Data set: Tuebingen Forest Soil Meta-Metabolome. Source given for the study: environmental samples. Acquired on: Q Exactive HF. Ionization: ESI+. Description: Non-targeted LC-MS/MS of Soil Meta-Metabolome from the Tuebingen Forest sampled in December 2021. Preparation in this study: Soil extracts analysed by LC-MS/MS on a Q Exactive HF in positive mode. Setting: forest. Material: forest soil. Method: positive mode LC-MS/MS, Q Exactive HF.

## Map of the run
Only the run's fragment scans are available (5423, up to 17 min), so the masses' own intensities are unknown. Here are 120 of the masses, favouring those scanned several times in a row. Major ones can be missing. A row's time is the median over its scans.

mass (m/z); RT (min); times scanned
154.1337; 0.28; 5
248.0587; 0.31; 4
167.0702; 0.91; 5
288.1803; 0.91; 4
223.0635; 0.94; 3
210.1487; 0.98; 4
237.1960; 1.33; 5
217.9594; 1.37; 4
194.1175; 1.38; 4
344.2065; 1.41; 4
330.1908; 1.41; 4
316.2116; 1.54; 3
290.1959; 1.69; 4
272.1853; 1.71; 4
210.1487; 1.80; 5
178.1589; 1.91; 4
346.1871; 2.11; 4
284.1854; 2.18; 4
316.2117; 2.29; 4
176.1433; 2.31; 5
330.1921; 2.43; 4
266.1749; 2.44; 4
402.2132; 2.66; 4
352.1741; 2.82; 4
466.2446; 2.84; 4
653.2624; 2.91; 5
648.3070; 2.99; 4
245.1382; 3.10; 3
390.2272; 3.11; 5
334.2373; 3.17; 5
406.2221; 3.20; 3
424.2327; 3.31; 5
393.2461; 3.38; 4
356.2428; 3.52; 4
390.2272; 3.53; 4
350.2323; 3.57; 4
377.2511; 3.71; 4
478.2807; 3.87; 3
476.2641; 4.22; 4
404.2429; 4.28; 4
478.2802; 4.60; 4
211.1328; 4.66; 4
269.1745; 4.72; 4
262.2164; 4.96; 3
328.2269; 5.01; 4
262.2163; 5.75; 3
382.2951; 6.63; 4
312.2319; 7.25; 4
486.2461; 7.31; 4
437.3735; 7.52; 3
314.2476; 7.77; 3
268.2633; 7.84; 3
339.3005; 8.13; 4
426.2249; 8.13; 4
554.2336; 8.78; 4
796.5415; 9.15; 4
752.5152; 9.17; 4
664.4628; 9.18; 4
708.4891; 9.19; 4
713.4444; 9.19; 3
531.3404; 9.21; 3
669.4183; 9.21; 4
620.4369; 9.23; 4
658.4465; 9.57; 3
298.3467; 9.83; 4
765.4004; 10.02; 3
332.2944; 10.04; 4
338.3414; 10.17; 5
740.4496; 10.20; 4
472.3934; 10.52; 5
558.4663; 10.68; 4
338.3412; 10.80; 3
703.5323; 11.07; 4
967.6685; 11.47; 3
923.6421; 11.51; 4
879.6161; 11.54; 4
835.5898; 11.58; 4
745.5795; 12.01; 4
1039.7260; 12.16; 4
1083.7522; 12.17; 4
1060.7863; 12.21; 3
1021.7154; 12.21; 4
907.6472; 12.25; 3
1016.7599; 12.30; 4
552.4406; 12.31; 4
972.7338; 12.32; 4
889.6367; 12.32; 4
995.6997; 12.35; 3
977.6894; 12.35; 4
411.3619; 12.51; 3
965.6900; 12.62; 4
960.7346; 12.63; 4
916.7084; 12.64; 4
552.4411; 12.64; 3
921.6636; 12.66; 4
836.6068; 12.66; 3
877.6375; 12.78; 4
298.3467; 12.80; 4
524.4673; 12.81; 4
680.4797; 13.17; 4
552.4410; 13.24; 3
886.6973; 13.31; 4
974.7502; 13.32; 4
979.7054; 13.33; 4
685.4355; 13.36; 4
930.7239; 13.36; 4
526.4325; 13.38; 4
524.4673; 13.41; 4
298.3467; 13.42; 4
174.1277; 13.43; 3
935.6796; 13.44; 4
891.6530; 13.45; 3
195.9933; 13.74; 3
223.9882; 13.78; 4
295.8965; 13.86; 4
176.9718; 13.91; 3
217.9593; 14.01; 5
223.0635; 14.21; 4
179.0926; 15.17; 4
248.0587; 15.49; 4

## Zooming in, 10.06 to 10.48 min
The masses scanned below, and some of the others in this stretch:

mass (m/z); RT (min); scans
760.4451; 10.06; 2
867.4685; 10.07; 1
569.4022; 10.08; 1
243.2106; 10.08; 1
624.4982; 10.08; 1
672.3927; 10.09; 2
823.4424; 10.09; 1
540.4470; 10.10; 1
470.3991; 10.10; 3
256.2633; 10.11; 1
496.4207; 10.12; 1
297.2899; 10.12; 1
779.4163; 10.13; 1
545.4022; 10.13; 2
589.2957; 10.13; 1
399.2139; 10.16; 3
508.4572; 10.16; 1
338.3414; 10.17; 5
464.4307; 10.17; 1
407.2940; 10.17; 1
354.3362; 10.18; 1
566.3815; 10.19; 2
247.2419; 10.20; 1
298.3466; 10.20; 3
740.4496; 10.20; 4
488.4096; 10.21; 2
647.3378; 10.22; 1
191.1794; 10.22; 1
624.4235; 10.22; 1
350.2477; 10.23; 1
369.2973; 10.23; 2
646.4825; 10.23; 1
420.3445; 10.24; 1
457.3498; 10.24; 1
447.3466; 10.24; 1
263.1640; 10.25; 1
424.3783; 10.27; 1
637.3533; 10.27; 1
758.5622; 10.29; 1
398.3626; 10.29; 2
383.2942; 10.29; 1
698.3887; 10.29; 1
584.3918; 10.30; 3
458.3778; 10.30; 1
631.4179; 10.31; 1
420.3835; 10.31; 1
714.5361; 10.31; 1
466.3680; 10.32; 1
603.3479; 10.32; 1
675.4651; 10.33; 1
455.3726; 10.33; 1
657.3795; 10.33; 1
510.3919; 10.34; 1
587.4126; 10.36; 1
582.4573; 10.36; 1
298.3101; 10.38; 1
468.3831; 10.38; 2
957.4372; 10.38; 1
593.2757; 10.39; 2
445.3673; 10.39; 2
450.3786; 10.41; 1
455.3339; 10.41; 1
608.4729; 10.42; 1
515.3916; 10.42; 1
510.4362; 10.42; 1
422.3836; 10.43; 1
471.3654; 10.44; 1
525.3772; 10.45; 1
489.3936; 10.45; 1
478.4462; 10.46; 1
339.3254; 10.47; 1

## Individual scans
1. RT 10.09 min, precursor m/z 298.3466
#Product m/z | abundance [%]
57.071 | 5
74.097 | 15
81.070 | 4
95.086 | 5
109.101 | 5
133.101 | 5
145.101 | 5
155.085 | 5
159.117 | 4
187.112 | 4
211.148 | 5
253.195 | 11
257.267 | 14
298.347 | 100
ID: The ion is C20H44N+.

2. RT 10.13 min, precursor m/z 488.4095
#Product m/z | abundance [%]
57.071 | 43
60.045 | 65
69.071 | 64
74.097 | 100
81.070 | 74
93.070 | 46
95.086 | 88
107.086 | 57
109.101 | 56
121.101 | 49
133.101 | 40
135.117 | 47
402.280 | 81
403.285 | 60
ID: By mass alone: 109.101 C8H13+, 107.086 C8H11+, 95.086 C7H11+, 93.070 C7H9+, 81.070 C6H9+. Formula: undetermined. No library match.

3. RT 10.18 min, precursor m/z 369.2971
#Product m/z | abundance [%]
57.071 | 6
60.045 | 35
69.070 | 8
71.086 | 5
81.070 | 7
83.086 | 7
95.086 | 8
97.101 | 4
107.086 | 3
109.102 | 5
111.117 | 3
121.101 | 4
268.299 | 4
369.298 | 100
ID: By mass alone: 111.117 C8H15+, 109.102 C8H13+, 107.086 C8H11+, 97.101 C7H13+, 95.086 C7H11+, 83.086 C6H11+, 81.070 C6H9+. Formula: undetermined. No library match.

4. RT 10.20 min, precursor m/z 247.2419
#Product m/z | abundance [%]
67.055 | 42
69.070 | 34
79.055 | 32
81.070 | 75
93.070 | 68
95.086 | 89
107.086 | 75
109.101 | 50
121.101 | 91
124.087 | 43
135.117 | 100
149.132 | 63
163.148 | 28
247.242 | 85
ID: The ion is C18H31+. Estimated probability 1.00.
Peaks:
  67.055 C5H7+
  69.070 C5H9+
  79.055 C6H7+
  81.070 C6H9+
  93.070 C7H9+
  95.086 C7H11+
  107.086 C8H11+
  109.101 C8H13+
  149.132 C11H17+ (C7H14 lost)
  163.148 C12H19+ (C6H12 lost)
  247.242 C18H31+ precursor

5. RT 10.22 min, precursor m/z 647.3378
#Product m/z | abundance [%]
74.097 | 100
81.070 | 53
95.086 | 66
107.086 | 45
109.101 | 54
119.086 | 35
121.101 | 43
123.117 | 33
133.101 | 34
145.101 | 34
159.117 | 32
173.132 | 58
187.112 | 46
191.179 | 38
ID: By mass alone: 119.086 C9H11+, 109.101 C8H13+, 107.086 C8H11+, 95.086 C7H11+, 81.070 C6H9+. Formula: undetermined. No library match.

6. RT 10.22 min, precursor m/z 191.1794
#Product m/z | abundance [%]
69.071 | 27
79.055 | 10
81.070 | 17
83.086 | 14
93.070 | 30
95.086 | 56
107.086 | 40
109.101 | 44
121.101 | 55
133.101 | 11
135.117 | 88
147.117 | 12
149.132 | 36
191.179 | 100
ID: The ion is C14H23+. Estimated probability 1.00.
Peaks:
  69.071 C5H9+
  79.055 C6H7+
  81.070 C6H9+
  83.086 C6H11+
  93.070 C7H9+ (C7H14 lost)
  95.086 C7H11+ (C7H12 lost)
  107.086 C8H11+ (C6H12 lost)
  109.101 C8H13+ (C6H10 lost)
  149.132 C11H17+ (C3H6 lost)
  191.179 C14H23+ precursor

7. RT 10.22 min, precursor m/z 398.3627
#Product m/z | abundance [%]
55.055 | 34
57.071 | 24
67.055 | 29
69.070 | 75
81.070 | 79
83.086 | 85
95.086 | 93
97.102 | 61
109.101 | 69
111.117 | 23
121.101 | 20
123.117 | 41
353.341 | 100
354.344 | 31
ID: Precursor loses CH3NO to 353.341. Candidate ion formulas, none certain: C24H48NO3+ 0.78. If right, neutral C24H47NO3, [M+H]+. If C24H48NO3+: assigned ions: 353.341 C23H45O2+, 111.117 C8H15+, 109.101 C8H13+, 97.102 C7H13+, 95.086 C7H11+, 83.086 C6H11+, 81.070 C6H9+, 69.070 C5H9+, 67.055 C5H7+, 57.071 C4H9+, 55.055 C4H7+. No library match.

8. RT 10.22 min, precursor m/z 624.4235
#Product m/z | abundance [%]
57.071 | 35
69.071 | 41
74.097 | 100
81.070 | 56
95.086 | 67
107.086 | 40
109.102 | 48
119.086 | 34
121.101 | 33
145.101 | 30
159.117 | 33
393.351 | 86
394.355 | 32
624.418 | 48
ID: By mass alone: 119.086 C9H11+, 109.102 C8H13+, 107.086 C8H11+, 95.086 C7H11+, 81.070 C6H9+. Formula: undetermined. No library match.

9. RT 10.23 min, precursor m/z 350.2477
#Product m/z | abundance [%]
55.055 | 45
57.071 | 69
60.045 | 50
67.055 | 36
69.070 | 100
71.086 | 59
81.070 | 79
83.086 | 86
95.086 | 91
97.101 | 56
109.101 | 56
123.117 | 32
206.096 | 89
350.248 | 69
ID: The ion is C24H32NO+. This scan alone may not settle the call. Estimated probability 0.97.
Peaks:
  55.055 C4H7+
  57.071 C4H9+
  60.045 C2H6NO+
  67.055 C5H7+
  69.070 C5H9+
  71.086 C5H11+
  81.070 C6H9+
  83.086 C6H11+
  95.086 C7H11+
  97.101 C7H13+
  109.101 C8H13+
  206.096 C15H12N+
  350.248 C24H32NO+ precursor

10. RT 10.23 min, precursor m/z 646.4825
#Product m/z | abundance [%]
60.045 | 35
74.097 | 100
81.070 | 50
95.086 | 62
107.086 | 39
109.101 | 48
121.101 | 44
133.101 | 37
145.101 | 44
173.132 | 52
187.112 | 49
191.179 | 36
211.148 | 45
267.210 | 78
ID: The ion is C42H64NO4+. Estimated probability 0.92.
Peaks:
  81.070 C6H9+
  95.086 C7H11+
  107.086 C8H11+
  109.101 C8H13+
  187.112 C13H15O+
  191.179 C14H23+
  211.148 C16H19+
  267.210 C20H27+

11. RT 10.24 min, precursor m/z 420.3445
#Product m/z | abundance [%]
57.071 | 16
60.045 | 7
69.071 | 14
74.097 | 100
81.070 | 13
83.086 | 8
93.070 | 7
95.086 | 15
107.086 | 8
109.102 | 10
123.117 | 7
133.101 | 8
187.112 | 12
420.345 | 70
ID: By mass alone: 109.102 C8H13+, 107.086 C8H11+, 95.086 C7H11+, 93.070 C7H9+, 81.070 C6H9+. Formula: undetermined. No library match.

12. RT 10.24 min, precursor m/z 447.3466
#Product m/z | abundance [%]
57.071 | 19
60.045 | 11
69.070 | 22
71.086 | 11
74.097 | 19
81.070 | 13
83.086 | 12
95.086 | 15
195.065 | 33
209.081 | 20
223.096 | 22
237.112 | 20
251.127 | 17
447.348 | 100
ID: Tentative composition C28H47O4+. Estimated probability 0.84.
Peaks:
  57.071 C4H9+
  69.070 C5H9+
  71.086 C5H11+
  81.070 C6H9+
  83.086 C6H11+
  95.086 C7H11+
  195.065 C10H11O4+
  209.081 C11H13O4+
  223.096 C12H15O4+
  237.112 C13H17O4+
  251.127 C14H19O4+
  447.348 C28H47O4+ precursor

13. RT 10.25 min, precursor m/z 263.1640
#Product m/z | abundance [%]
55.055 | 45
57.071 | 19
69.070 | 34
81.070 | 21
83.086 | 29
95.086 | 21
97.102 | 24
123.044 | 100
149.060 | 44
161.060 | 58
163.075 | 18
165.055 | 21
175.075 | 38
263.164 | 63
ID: The ion is C16H23O3+. Estimated probability 1.00.
Peaks:
  55.055 C4H7+
  57.071 C4H9+
  69.070 C5H9+
  81.070 C6H9+
  83.086 C6H11+
  95.086 C7H11+
  97.102 C7H13+
  123.044 C7H7O2+
  149.060 C9H9O2+
  161.060 C10H9O2+
  163.075 C10H11O2+
  165.055 C9H9O3+ (C7H14 lost)
  175.075 C11H11O2+ (C5H12O lost)
  263.164 C16H23O3+ precursor

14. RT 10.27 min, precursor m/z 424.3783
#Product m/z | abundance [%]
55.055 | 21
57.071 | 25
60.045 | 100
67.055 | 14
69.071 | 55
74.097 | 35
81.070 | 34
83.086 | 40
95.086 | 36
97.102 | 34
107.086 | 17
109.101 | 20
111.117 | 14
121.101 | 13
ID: The ion is C26H50NO3+. Estimated probability 0.94.
Peaks:
  55.055 C4H7+
  57.071 C4H9+
  60.045 C2H6NO+
  67.055 C5H7+
  69.071 C5H9+
  74.097 C4H12N+
  81.070 C6H9+
  83.086 C6H11+
  95.086 C7H11+
  97.102 C7H13+
  107.086 C8H11+
  109.101 C8H13+
  111.117 C8H15+

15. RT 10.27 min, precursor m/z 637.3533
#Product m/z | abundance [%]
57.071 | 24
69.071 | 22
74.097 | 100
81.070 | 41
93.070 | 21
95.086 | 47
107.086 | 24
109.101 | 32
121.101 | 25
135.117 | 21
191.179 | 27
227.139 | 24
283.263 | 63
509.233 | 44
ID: By mass alone: 109.101 C8H13+, 107.086 C8H11+, 95.086 C7H11+, 93.070 C7H9+, 81.070 C6H9+. Formula: undetermined. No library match.

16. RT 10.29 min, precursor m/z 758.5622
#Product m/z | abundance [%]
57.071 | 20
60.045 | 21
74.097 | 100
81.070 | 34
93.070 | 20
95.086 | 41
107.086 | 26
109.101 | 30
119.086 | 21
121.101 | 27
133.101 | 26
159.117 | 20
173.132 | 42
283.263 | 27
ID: The ion is C38H80NO13+. This scan alone may not settle the call. Estimated probability 0.93.
Peaks:
  57.071 C4H9+
  81.070 C6H9+
  93.070 C7H9+
  95.086 C7H11+
  107.086 C8H11+
  109.101 C8H13+
  119.086 C9H11+
  283.263 C18H35O2+

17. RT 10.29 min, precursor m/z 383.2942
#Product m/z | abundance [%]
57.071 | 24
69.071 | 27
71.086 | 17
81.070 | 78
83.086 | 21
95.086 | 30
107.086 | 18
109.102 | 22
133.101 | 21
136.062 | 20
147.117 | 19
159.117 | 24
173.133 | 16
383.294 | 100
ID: The ion is C26H39O2+. Estimated probability 0.99.
Peaks:
  57.071 C4H9+
  69.071 C5H9+
  71.086 C5H11+
  81.070 C6H9+
  83.086 C6H11+
  95.086 C7H11+
  107.086 C8H11+
  109.102 C8H13+
  383.294 C26H39O2+ precursor

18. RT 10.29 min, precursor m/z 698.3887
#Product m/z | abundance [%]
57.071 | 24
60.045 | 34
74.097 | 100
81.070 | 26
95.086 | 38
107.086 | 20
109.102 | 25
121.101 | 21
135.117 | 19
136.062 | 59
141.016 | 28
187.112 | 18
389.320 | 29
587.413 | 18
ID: By mass alone: 109.102 C8H13+, 107.086 C8H11+, 95.086 C7H11+, 81.070 C6H9+. Formula: undetermined. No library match.

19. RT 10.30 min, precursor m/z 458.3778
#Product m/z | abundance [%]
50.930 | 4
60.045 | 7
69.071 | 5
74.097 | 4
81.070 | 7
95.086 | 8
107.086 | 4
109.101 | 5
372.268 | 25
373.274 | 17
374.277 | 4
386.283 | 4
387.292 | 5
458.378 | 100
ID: By mass alone: 109.101 C8H13+, 107.086 C8H11+, 95.086 C7H11+, 81.070 C6H9+. Formula: undetermined. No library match.

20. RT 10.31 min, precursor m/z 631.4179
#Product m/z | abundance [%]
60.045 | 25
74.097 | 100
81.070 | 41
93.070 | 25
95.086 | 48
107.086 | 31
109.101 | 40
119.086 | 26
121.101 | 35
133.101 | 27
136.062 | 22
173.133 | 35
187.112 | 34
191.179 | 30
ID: By mass alone: 119.086 C9H11+, 109.101 C8H13+, 107.086 C8H11+, 95.086 C7H11+, 93.070 C7H9+, 81.070 C6H9+, 74.097 C4H12N+. Formula: undetermined. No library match.

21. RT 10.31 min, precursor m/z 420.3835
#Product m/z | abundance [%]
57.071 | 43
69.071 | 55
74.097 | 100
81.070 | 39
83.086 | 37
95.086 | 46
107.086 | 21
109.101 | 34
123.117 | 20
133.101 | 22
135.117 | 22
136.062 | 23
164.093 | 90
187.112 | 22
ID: The ion is C27H50NO2+. Estimated probability 0.99.
Peaks:
  57.071 C4H9+
  69.071 C5H9+
  81.070 C6H9+
  83.086 C6H11+
  95.086 C7H11+
  107.086 C8H11+
  109.101 C8H13+
  187.112 C13H15O+

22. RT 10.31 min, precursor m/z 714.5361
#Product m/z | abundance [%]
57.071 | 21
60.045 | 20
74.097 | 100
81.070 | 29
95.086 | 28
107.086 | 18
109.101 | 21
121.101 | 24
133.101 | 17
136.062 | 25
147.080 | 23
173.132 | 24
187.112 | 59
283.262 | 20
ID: The ion is C36H76NO12+. This scan alone may not settle the call. Estimated probability 0.94.
Peaks:
  57.071 C4H9+
  81.070 C6H9+
  95.086 C7H11+
  107.086 C8H11+
  109.101 C8H13+
  147.080 C10H11O+
  187.112 C13H15O+

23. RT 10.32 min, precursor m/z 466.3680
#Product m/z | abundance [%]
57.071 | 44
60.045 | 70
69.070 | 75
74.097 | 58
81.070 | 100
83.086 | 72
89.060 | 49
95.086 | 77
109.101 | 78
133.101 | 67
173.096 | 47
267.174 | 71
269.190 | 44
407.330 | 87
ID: By mass alone: 109.101 C8H13+, 95.086 C7H11+, 89.060 C4H9O2+, 83.086 C6H11+, 81.070 C6H9+. Possible markers: 89.060 (polyethylene glycol unit). Formula: undetermined. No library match.

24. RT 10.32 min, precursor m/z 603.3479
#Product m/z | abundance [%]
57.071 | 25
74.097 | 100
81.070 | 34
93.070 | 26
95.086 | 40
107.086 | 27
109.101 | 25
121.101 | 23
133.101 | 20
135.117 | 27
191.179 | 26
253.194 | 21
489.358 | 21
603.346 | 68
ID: By mass alone: 109.101 C8H13+, 107.086 C8H11+, 95.086 C7H11+, 93.070 C7H9+, 81.070 C6H9+. Formula: undetermined. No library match.

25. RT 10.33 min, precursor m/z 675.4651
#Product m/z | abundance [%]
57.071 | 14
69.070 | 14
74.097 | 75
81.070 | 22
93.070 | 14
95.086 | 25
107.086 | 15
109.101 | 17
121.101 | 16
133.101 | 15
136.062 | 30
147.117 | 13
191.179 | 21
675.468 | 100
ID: The ion is C34H68NaO11+. Estimated probability 0.97. Class: Fatty Acyls. This ion alone may not settle the call.
Peaks:
  57.071 C4H9+
  69.070 C5H9+
  81.070 C6H9+
  93.070 C7H9+
  95.086 C7H11+
  107.086 C8H11+
  109.101 C8H13+
  191.179 C14H23+
  675.468 C34H68NaO11+ precursor

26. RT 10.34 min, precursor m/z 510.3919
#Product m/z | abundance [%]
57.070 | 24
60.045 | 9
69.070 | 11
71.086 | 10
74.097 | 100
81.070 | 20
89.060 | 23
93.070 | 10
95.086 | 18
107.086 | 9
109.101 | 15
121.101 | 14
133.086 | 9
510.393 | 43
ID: The ion is C31H53NNaO3+. This ion alone may not settle the call. Estimated probability 0.94.
Peaks:
  57.070 C4H9+
  60.045 C2H6NO+
  69.070 C5H9+
  71.086 C5H11+
  74.097 C4H12N+
  81.070 C6H9+
  93.070 C7H9+
  95.086 C7H11+
  107.086 C8H11+
  109.101 C8H13+
  510.393 C31H53NNaO3+ precursor

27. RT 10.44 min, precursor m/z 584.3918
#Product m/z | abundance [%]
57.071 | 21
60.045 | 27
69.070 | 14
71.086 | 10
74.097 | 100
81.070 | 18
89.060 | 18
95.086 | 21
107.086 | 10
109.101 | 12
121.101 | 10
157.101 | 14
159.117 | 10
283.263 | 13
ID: By mass alone: 109.101 C8H13+, 107.086 C8H11+, 95.086 C7H11+, 89.060 C4H9O2+, 81.070 C6H9+. Possible markers: 89.060 (polyethylene glycol unit). Formula: undetermined. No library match.

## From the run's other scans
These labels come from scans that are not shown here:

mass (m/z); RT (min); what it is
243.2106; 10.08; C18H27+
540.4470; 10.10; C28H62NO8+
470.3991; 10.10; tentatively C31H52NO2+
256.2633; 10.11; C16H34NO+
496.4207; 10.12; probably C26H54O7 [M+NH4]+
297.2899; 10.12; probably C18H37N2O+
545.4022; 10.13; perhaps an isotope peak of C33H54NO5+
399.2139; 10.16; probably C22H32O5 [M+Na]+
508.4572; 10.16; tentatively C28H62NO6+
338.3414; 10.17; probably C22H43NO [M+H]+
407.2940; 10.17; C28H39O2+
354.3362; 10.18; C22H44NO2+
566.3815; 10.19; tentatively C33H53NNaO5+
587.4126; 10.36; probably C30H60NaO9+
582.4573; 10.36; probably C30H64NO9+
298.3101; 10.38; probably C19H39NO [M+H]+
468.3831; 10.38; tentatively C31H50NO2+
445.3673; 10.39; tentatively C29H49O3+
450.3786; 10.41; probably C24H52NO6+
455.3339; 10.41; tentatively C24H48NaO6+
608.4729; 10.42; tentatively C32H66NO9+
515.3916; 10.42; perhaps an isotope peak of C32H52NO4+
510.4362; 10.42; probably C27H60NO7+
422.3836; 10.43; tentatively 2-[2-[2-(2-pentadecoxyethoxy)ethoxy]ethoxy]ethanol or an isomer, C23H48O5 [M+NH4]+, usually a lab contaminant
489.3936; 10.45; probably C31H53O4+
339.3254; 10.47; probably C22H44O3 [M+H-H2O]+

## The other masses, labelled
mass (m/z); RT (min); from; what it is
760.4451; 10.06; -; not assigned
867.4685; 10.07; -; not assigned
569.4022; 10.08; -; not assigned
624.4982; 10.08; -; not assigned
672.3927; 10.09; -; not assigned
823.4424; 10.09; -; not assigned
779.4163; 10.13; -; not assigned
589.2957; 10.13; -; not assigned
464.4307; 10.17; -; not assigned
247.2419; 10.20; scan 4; C18H31+
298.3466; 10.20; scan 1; probably C20H44N+
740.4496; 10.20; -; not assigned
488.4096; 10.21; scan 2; not assigned
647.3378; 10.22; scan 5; not assigned
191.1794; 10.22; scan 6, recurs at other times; C14H23+ (perhaps background, or a peak's tail)
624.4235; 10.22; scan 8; not assigned
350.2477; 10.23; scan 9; probably C24H32NO+
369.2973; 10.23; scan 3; not assigned
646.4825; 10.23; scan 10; C42H64NO4+
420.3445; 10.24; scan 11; not assigned
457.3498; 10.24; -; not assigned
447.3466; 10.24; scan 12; tentatively C28H47O4+
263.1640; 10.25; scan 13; C16H23O3+
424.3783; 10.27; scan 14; C26H50NO3+
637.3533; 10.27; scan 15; not assigned
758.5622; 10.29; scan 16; probably C38H80NO13+
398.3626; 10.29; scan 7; not assigned
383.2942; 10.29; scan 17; C26H39O2+
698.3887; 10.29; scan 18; not assigned
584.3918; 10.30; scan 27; not assigned
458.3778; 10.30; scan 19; not assigned
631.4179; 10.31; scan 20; not assigned
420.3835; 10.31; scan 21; C27H50NO2+
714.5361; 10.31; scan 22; probably C36H76NO12+
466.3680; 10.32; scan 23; not assigned
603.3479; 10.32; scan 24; not assigned
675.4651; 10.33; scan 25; probably C34H68NaO11+
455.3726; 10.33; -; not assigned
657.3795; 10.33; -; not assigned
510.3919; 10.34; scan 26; probably C31H53NNaO3+
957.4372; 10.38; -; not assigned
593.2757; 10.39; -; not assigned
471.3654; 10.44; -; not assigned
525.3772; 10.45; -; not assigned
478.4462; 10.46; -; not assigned